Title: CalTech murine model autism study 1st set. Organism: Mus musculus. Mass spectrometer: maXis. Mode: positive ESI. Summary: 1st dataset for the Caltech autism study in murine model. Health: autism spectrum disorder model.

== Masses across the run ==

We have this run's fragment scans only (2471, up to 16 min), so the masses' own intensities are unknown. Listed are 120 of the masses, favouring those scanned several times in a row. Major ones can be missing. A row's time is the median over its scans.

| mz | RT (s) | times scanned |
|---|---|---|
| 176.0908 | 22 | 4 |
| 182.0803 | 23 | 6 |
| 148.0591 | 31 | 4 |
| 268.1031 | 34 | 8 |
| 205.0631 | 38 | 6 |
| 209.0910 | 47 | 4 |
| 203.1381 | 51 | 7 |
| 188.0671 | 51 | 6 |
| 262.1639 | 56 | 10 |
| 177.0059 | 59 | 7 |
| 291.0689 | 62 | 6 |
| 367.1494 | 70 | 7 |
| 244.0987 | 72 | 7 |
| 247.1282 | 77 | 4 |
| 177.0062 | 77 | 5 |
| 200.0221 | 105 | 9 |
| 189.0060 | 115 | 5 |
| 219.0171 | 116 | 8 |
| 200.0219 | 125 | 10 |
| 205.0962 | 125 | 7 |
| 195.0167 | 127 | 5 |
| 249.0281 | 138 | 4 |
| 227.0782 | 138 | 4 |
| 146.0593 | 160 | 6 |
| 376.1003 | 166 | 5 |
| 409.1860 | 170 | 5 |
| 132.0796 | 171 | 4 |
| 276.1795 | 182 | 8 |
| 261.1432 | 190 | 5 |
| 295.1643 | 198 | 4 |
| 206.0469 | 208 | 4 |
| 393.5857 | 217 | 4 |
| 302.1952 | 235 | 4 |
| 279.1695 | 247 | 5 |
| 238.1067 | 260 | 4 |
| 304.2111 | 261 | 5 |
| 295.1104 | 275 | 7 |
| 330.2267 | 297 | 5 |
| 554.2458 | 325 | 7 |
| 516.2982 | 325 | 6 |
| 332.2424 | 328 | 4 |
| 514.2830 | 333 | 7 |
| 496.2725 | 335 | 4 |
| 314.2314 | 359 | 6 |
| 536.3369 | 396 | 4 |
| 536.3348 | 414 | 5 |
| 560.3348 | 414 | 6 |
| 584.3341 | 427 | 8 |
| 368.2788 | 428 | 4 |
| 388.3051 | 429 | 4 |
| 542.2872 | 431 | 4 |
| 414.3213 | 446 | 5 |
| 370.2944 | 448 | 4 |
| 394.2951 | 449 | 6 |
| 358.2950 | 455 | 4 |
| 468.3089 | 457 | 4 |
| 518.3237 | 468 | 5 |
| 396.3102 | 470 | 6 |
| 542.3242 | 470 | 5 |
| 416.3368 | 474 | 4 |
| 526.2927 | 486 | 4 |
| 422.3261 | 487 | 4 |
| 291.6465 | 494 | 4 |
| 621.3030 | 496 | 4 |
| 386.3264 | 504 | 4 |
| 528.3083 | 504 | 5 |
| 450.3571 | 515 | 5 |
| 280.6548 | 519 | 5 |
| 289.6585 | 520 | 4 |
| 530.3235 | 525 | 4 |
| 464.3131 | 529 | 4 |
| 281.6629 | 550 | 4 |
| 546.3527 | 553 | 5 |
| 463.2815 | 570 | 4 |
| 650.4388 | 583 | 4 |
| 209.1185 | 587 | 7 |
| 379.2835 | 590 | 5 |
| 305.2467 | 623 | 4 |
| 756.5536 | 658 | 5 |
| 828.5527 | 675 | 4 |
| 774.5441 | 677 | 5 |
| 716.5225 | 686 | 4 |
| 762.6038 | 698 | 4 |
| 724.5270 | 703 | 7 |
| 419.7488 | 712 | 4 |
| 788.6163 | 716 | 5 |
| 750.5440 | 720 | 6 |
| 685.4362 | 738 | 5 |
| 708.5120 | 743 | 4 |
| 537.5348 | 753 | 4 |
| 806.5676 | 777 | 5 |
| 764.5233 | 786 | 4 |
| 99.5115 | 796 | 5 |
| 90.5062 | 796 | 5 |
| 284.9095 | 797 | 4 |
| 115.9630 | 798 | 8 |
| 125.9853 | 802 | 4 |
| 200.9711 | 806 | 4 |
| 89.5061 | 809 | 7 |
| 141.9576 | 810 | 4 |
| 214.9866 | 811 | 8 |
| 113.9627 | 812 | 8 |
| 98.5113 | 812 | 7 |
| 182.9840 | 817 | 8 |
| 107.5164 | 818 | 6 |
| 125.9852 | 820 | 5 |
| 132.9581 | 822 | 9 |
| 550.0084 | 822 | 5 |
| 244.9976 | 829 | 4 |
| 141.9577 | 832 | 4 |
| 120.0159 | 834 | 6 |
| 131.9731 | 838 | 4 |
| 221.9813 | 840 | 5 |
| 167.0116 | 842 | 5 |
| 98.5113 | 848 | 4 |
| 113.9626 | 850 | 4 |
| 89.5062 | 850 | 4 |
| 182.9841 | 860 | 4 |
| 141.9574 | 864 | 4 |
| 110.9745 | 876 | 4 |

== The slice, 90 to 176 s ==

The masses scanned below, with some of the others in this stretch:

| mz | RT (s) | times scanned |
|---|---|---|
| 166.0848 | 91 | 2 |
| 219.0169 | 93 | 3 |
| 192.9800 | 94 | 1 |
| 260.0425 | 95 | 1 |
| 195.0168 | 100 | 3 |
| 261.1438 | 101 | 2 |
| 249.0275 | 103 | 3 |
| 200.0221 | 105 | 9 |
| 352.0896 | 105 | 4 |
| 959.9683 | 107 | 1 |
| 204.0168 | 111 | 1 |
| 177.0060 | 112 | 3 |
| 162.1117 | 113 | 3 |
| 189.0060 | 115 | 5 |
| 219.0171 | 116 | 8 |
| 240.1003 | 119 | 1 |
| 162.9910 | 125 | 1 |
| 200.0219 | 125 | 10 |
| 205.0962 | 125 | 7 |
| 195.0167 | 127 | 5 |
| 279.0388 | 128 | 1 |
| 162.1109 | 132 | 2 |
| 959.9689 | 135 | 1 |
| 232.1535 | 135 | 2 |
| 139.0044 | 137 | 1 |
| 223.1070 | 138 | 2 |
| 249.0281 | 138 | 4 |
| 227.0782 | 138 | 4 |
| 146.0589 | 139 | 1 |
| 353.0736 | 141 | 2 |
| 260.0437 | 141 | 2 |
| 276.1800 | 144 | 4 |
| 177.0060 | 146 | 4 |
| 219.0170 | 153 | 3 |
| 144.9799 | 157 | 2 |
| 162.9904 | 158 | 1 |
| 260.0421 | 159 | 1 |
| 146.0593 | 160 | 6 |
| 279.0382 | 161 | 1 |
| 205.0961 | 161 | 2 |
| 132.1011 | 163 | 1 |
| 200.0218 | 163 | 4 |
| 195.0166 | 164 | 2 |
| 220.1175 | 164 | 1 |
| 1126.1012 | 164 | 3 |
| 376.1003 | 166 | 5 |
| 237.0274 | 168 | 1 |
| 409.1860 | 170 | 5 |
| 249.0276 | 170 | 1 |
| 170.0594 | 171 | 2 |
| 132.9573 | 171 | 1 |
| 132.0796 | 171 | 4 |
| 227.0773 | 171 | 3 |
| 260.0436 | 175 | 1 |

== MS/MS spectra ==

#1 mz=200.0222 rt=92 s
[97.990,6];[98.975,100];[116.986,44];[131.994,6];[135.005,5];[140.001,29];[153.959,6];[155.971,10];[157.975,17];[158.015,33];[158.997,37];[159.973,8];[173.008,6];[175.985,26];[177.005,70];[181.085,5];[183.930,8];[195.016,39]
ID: Likely calcium adduct ion: CaC6H10NO4+. Estimated probability 0.97.

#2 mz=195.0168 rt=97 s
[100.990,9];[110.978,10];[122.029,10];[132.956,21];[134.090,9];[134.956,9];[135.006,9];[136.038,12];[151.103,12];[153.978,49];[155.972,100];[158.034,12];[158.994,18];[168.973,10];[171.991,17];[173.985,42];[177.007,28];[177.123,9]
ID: Reads as inorganic or metal-containing ion. Estimated probability 0.80.

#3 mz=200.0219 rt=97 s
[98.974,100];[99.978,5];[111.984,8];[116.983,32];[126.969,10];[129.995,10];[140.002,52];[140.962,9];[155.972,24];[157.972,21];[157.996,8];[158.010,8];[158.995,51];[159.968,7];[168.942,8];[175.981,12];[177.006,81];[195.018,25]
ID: Likely calcium adduct ion: CaC6H10NO4+. Estimated probability 0.97.

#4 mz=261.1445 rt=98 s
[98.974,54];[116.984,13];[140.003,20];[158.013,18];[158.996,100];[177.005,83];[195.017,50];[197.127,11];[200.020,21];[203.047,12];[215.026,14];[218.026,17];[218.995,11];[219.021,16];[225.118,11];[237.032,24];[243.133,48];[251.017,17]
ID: Ion formula probably C11H21N2O5+. This scan alone may not settle the call. Some main peaks are unassigned, so the spectrum may be mixed.

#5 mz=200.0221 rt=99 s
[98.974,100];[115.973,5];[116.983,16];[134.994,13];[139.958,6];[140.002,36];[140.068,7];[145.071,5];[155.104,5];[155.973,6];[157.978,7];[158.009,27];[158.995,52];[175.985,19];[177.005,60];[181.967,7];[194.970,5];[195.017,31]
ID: Likely calcium adduct ion: CaC6H10NO4+. Estimated probability 0.97.

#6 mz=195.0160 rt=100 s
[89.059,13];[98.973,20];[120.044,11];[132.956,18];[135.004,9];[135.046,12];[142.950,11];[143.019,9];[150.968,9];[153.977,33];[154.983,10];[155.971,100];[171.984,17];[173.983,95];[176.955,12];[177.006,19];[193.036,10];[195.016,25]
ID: Reads as inorganic or metal-containing ion. Estimated probability 0.80.

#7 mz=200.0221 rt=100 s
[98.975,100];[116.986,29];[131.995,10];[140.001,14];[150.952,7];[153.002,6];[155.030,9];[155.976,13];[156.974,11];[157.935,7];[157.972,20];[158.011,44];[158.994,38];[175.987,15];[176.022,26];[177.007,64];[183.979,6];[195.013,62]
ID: Likely calcium adduct ion: CaC6H10NO4+. Estimated probability 0.97.

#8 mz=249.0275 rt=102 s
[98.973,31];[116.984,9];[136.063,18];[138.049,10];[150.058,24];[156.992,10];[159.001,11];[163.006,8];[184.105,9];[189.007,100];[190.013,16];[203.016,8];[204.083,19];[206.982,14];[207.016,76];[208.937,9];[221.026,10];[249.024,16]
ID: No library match. No confident formula. Losses from the precursor: C2H2O to 207.016, C2H4O2 to 189.007.

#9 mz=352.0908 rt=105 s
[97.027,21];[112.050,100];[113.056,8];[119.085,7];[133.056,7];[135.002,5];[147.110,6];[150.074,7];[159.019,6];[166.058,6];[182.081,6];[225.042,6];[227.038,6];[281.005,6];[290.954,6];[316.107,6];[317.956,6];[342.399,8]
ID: Best formula C16H15F2N3O2S as [M+H]+; not identified further.
Peaks:
m/z 133.056 C5H7F2N2+
m/z 135.002 C3H4FN2OS+

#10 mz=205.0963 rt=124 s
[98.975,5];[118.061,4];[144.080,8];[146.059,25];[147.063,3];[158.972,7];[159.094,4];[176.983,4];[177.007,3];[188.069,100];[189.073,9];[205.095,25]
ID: Neutral formula C11H12N2O2 ([M+H]+); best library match Tryptophan, SMILES NC(Cc1c[nH]c2ccccc12)C(=O)O. Alternative with the same formula: O=C(O)CNCc1c[nH]c2ccccc12.
Peaks:
m/z 144.080 C10H10N+ (CH3NO2 lost)
m/z 146.059 C9H8NO+ (C2H5NO lost)
m/z 188.069 C11H10NO2+ (NH3 lost)
m/z 205.095 precursor

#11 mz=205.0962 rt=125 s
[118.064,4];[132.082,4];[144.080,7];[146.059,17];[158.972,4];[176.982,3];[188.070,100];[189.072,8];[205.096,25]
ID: C11H12N2O2, seen as [M+H]+. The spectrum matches Tryptophan, NC(Cc1c[nH]c2ccccc12)C(=O)O (MSI level 2). The isomer O=C(O)CNCc1c[nH]c2ccccc12 fits about as well.
Peaks:
m/z 118.064 C8H8N+ (C3H5NO2 lost)
m/z 144.080 C10H10N+ (CH3NO2 lost)
m/z 146.059 C9H8NO+ (C2H5NO lost)
m/z 188.070 C11H10NO2+ (NH3 lost)
m/z 205.096 precursor

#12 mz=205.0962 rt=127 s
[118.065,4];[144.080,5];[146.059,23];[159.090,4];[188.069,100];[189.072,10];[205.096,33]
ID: Tryptophan, C11H12N2O2, [M+H]+, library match (level 2). SMILES c12ccccc1c(CC(N)C(=O)O)c[nH]2 Could also be O=C(O)CNCc1c[nH]c2ccccc12.
Peaks:
m/z 118.065 C8H8N+ (C3H5NO2 lost)
m/z 144.080 C10H10N+ (CH3NO2 lost)
m/z 146.059 C9H8NO+ (C2H5NO lost)
m/z 159.090 C10H11N2+ (CH2O2 lost)
m/z 188.069 C11H10NO2+ (NH3 lost)
m/z 205.096 precursor

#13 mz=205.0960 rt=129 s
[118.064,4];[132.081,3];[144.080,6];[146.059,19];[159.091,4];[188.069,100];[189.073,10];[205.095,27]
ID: Level 2: Tryptophan | C11H12N2O2 | [M+H]+ | NC(Cc1c[nH]c2ccccc12)C(=O)O Could also be O=C(O)CNCc1c[nH]c2ccccc12. (Organoheterocyclic compounds > Indoles and derivatives).
Peaks:
m/z 118.064 C8H8N+ (C3H5NO2 lost)
m/z 132.081 C9H10N+ (C2H3NO2 lost)
m/z 144.080 C10H10N+ (CH3NO2 lost)
m/z 146.059 C9H8NO+ (C2H5NO lost)
m/z 159.091 C10H11N2+ (CH2O2 lost)
m/z 188.069 C11H10NO2+ (NH3 lost)
m/z 205.095 precursor

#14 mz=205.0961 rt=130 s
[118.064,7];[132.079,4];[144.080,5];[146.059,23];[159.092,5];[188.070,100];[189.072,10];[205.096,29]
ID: Level 2: Tryptophan | C11H12N2O2 | [M+H]+ | NC(Cc1c[nH]c2ccccc12)C(=O)O The isomer O=C(O)CNCc1c[nH]c2ccccc12 fits about as well.
Peaks:
m/z 118.064 C8H8N+ (C3H5NO2 lost)
m/z 132.079 C9H10N+ (C2H3NO2 lost)
m/z 144.080 C10H10N+ (CH3NO2 lost)
m/z 146.059 C9H8NO+ (C2H5NO lost)
m/z 159.092 C10H11N2+ (CH2O2 lost)
m/z 188.070 C11H10NO2+ (NH3 lost)
m/z 205.096 precursor

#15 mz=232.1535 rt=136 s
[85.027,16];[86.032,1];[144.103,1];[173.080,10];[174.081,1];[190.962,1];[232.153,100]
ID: [M+H]+ of CAR 4:0, C11H21NO4; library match, given at the level the spectrum supports.
Peaks:
m/z 85.027 C4H5O2+
m/z 173.080 C8H13O4+ (C3H9N lost)
m/z 232.153 precursor

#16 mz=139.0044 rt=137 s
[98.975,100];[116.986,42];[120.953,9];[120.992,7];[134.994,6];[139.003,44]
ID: Ion formula probably C3H7O4S+. Estimated probability 0.64.
Peaks:
m/z 98.975 H3O4S+ (C3H4 lost)

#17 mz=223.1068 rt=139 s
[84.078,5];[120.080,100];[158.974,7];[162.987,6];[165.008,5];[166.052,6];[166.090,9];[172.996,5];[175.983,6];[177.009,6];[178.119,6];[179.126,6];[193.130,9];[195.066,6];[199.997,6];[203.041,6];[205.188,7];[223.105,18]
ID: Tentatively Glycyl-phenylalanine, NCC(=O)NC(Cc1ccccc1)C(=O)O or a related isomer (C11H14N2O3, [M+H]+). Estimated probability 0.52. Likely class: Carboxylic acids and derivatives.
Peaks:
m/z 120.080 C8H10N+
m/z 223.105 precursor

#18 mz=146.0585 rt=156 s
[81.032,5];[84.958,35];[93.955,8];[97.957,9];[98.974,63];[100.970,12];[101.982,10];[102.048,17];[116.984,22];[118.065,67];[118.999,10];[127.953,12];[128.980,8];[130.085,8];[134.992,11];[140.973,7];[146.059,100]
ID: Ion formula probably C9H8NO+. This scan alone may not settle the call.

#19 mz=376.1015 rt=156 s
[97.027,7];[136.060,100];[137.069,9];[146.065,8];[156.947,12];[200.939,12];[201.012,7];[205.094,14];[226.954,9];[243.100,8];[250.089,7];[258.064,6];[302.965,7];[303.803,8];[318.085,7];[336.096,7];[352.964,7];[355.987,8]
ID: Ion formula probably C12H19N5O7P+. Estimated probability 0.58.
Peaks:
m/z 97.027 C5H5O2+
m/z 318.085 C11H17N3O6P+ (CH2N2O lost)
Structure candidates for C12H18N5O7P [M+H]+, most likely first:
CCOP(=O)(O)OCC1OC(n2cnc3c(N)ncnc32)C(O)C1O 0.21
COP(=O)(OC)OCC1OC(n2cnc3c(N)ncnc32)C(O)C1O 0.06
something else 0.73

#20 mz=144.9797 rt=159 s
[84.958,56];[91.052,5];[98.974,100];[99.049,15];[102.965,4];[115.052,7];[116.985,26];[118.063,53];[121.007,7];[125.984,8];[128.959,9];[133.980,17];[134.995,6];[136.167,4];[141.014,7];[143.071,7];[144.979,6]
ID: Reads as inorganic or metal-containing ion. Estimated probability 0.80.

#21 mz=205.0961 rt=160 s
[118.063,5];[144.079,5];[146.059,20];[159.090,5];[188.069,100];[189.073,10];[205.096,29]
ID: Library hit: Tryptophan; C11H12N2O2; [M+H]+; c12ccccc1[nH]cc2CC(N)C(=O)O. The spectrum does not separate it from O=C(O)CNCc1c[nH]c2ccccc12. (Organoheterocyclic compounds / Indoles and derivatives).
Peaks:
m/z 118.063 C8H8N+ (C3H5NO2 lost)
m/z 146.059 C9H8NO+ (C2H5NO lost)
m/z 159.090 C10H11N2+ (CH2O2 lost)
m/z 188.069 C11H10NO2+ (NH3 lost)
m/z 205.096 precursor

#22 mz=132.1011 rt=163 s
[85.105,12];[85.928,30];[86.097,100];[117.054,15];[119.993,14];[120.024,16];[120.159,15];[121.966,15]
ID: Ion formula probably C6H14NO2+. This scan alone may not settle the call.

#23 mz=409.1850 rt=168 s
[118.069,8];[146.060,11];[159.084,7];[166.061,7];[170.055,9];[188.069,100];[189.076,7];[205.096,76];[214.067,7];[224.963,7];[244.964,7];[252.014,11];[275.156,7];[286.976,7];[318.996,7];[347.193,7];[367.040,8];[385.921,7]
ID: The ion is C22H25N4O4+. Estimated probability 0.93.
Peaks:
m/z 166.061 C7H8N3O2+
m/z 170.055 C6H8N3O3+
m/z 188.069 C11H10NO2+
m/z 189.076 C9H9N4O+
m/z 205.096 C11H13N2O2+

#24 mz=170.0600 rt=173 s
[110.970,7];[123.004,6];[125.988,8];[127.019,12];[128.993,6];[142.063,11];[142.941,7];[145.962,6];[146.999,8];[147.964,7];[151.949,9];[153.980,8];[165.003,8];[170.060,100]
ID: Ion formula probably C11H8NO+. This ion alone may not settle the call.

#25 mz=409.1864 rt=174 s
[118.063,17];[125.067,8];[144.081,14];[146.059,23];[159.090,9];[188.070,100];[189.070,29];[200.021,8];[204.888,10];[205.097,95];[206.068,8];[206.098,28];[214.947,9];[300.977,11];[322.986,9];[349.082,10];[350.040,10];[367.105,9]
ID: The ion is C22H25N4O4+. Estimated probability 1.00.
Peaks:
m/z 118.063 C8H8N+
m/z 146.059 C9H8NO+
m/z 159.090 C10H11N2+
m/z 188.070 C11H10NO2+
m/z 205.097 C11H13N2O2+

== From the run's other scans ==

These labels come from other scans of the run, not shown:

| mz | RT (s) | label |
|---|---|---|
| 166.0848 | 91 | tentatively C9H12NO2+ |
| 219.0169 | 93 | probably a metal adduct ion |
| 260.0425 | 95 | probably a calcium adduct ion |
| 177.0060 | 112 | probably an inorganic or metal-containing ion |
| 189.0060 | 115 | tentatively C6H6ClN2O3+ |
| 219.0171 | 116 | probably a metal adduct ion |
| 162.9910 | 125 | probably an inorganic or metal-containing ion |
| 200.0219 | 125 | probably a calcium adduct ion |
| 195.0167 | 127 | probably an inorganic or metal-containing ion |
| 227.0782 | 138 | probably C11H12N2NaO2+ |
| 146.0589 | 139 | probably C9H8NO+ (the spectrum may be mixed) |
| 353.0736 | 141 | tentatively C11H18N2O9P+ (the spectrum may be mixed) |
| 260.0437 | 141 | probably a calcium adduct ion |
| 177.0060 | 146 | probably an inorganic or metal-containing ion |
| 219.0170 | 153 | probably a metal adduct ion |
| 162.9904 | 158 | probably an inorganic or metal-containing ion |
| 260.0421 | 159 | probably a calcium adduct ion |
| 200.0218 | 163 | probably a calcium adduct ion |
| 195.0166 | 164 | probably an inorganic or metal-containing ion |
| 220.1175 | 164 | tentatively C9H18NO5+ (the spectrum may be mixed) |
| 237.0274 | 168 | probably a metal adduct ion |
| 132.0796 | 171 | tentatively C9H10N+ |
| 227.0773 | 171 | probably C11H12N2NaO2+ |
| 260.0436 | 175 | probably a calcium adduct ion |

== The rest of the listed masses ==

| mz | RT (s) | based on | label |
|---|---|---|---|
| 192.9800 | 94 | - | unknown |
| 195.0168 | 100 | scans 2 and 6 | probably an inorganic or metal-containing ion |
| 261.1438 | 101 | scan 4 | tentatively C11H21N2O5+ (the spectrum may be mixed) |
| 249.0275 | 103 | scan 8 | unknown |
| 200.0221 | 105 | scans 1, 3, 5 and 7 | probably a calcium adduct ion |
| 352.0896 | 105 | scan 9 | probably C16H15F2N3O2S [M+H]+ |
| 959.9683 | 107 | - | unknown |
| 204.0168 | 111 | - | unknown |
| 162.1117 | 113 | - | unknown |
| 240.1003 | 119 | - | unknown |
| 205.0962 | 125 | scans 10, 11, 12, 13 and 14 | putatively Tryptophan or an isomer, C11H12N2O2 [M+H]+ |
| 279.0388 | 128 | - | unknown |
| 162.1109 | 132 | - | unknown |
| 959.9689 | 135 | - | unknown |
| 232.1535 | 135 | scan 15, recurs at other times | putatively CAR 4:0, C11H21NO4 [M+H]+ (perhaps background, or a peak's tail) |
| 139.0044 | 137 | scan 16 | tentatively C3H7O4S+ |
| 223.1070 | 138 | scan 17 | tentatively Glycyl-phenylalanine or an isomer, C11H14N2O3 [M+H]+ |
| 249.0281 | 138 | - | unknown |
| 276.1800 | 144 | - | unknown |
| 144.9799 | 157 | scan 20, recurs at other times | probably an inorganic or metal-containing ion (perhaps background, or a peak's tail) |
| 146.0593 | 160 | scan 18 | tentatively C9H8NO+ |
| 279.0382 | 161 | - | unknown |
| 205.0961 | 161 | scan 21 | putatively Tryptophan or an isomer, C11H12N2O2 [M+H]+ |
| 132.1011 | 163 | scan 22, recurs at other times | tentatively C6H14NO2+ (perhaps background, or a peak's tail) |
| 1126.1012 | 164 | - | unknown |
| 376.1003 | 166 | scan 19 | tentatively C12H19N5O7P+ |
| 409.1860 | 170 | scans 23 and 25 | C22H25N4O4+ |
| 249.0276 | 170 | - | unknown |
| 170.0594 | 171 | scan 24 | tentatively C11H8NO+ |
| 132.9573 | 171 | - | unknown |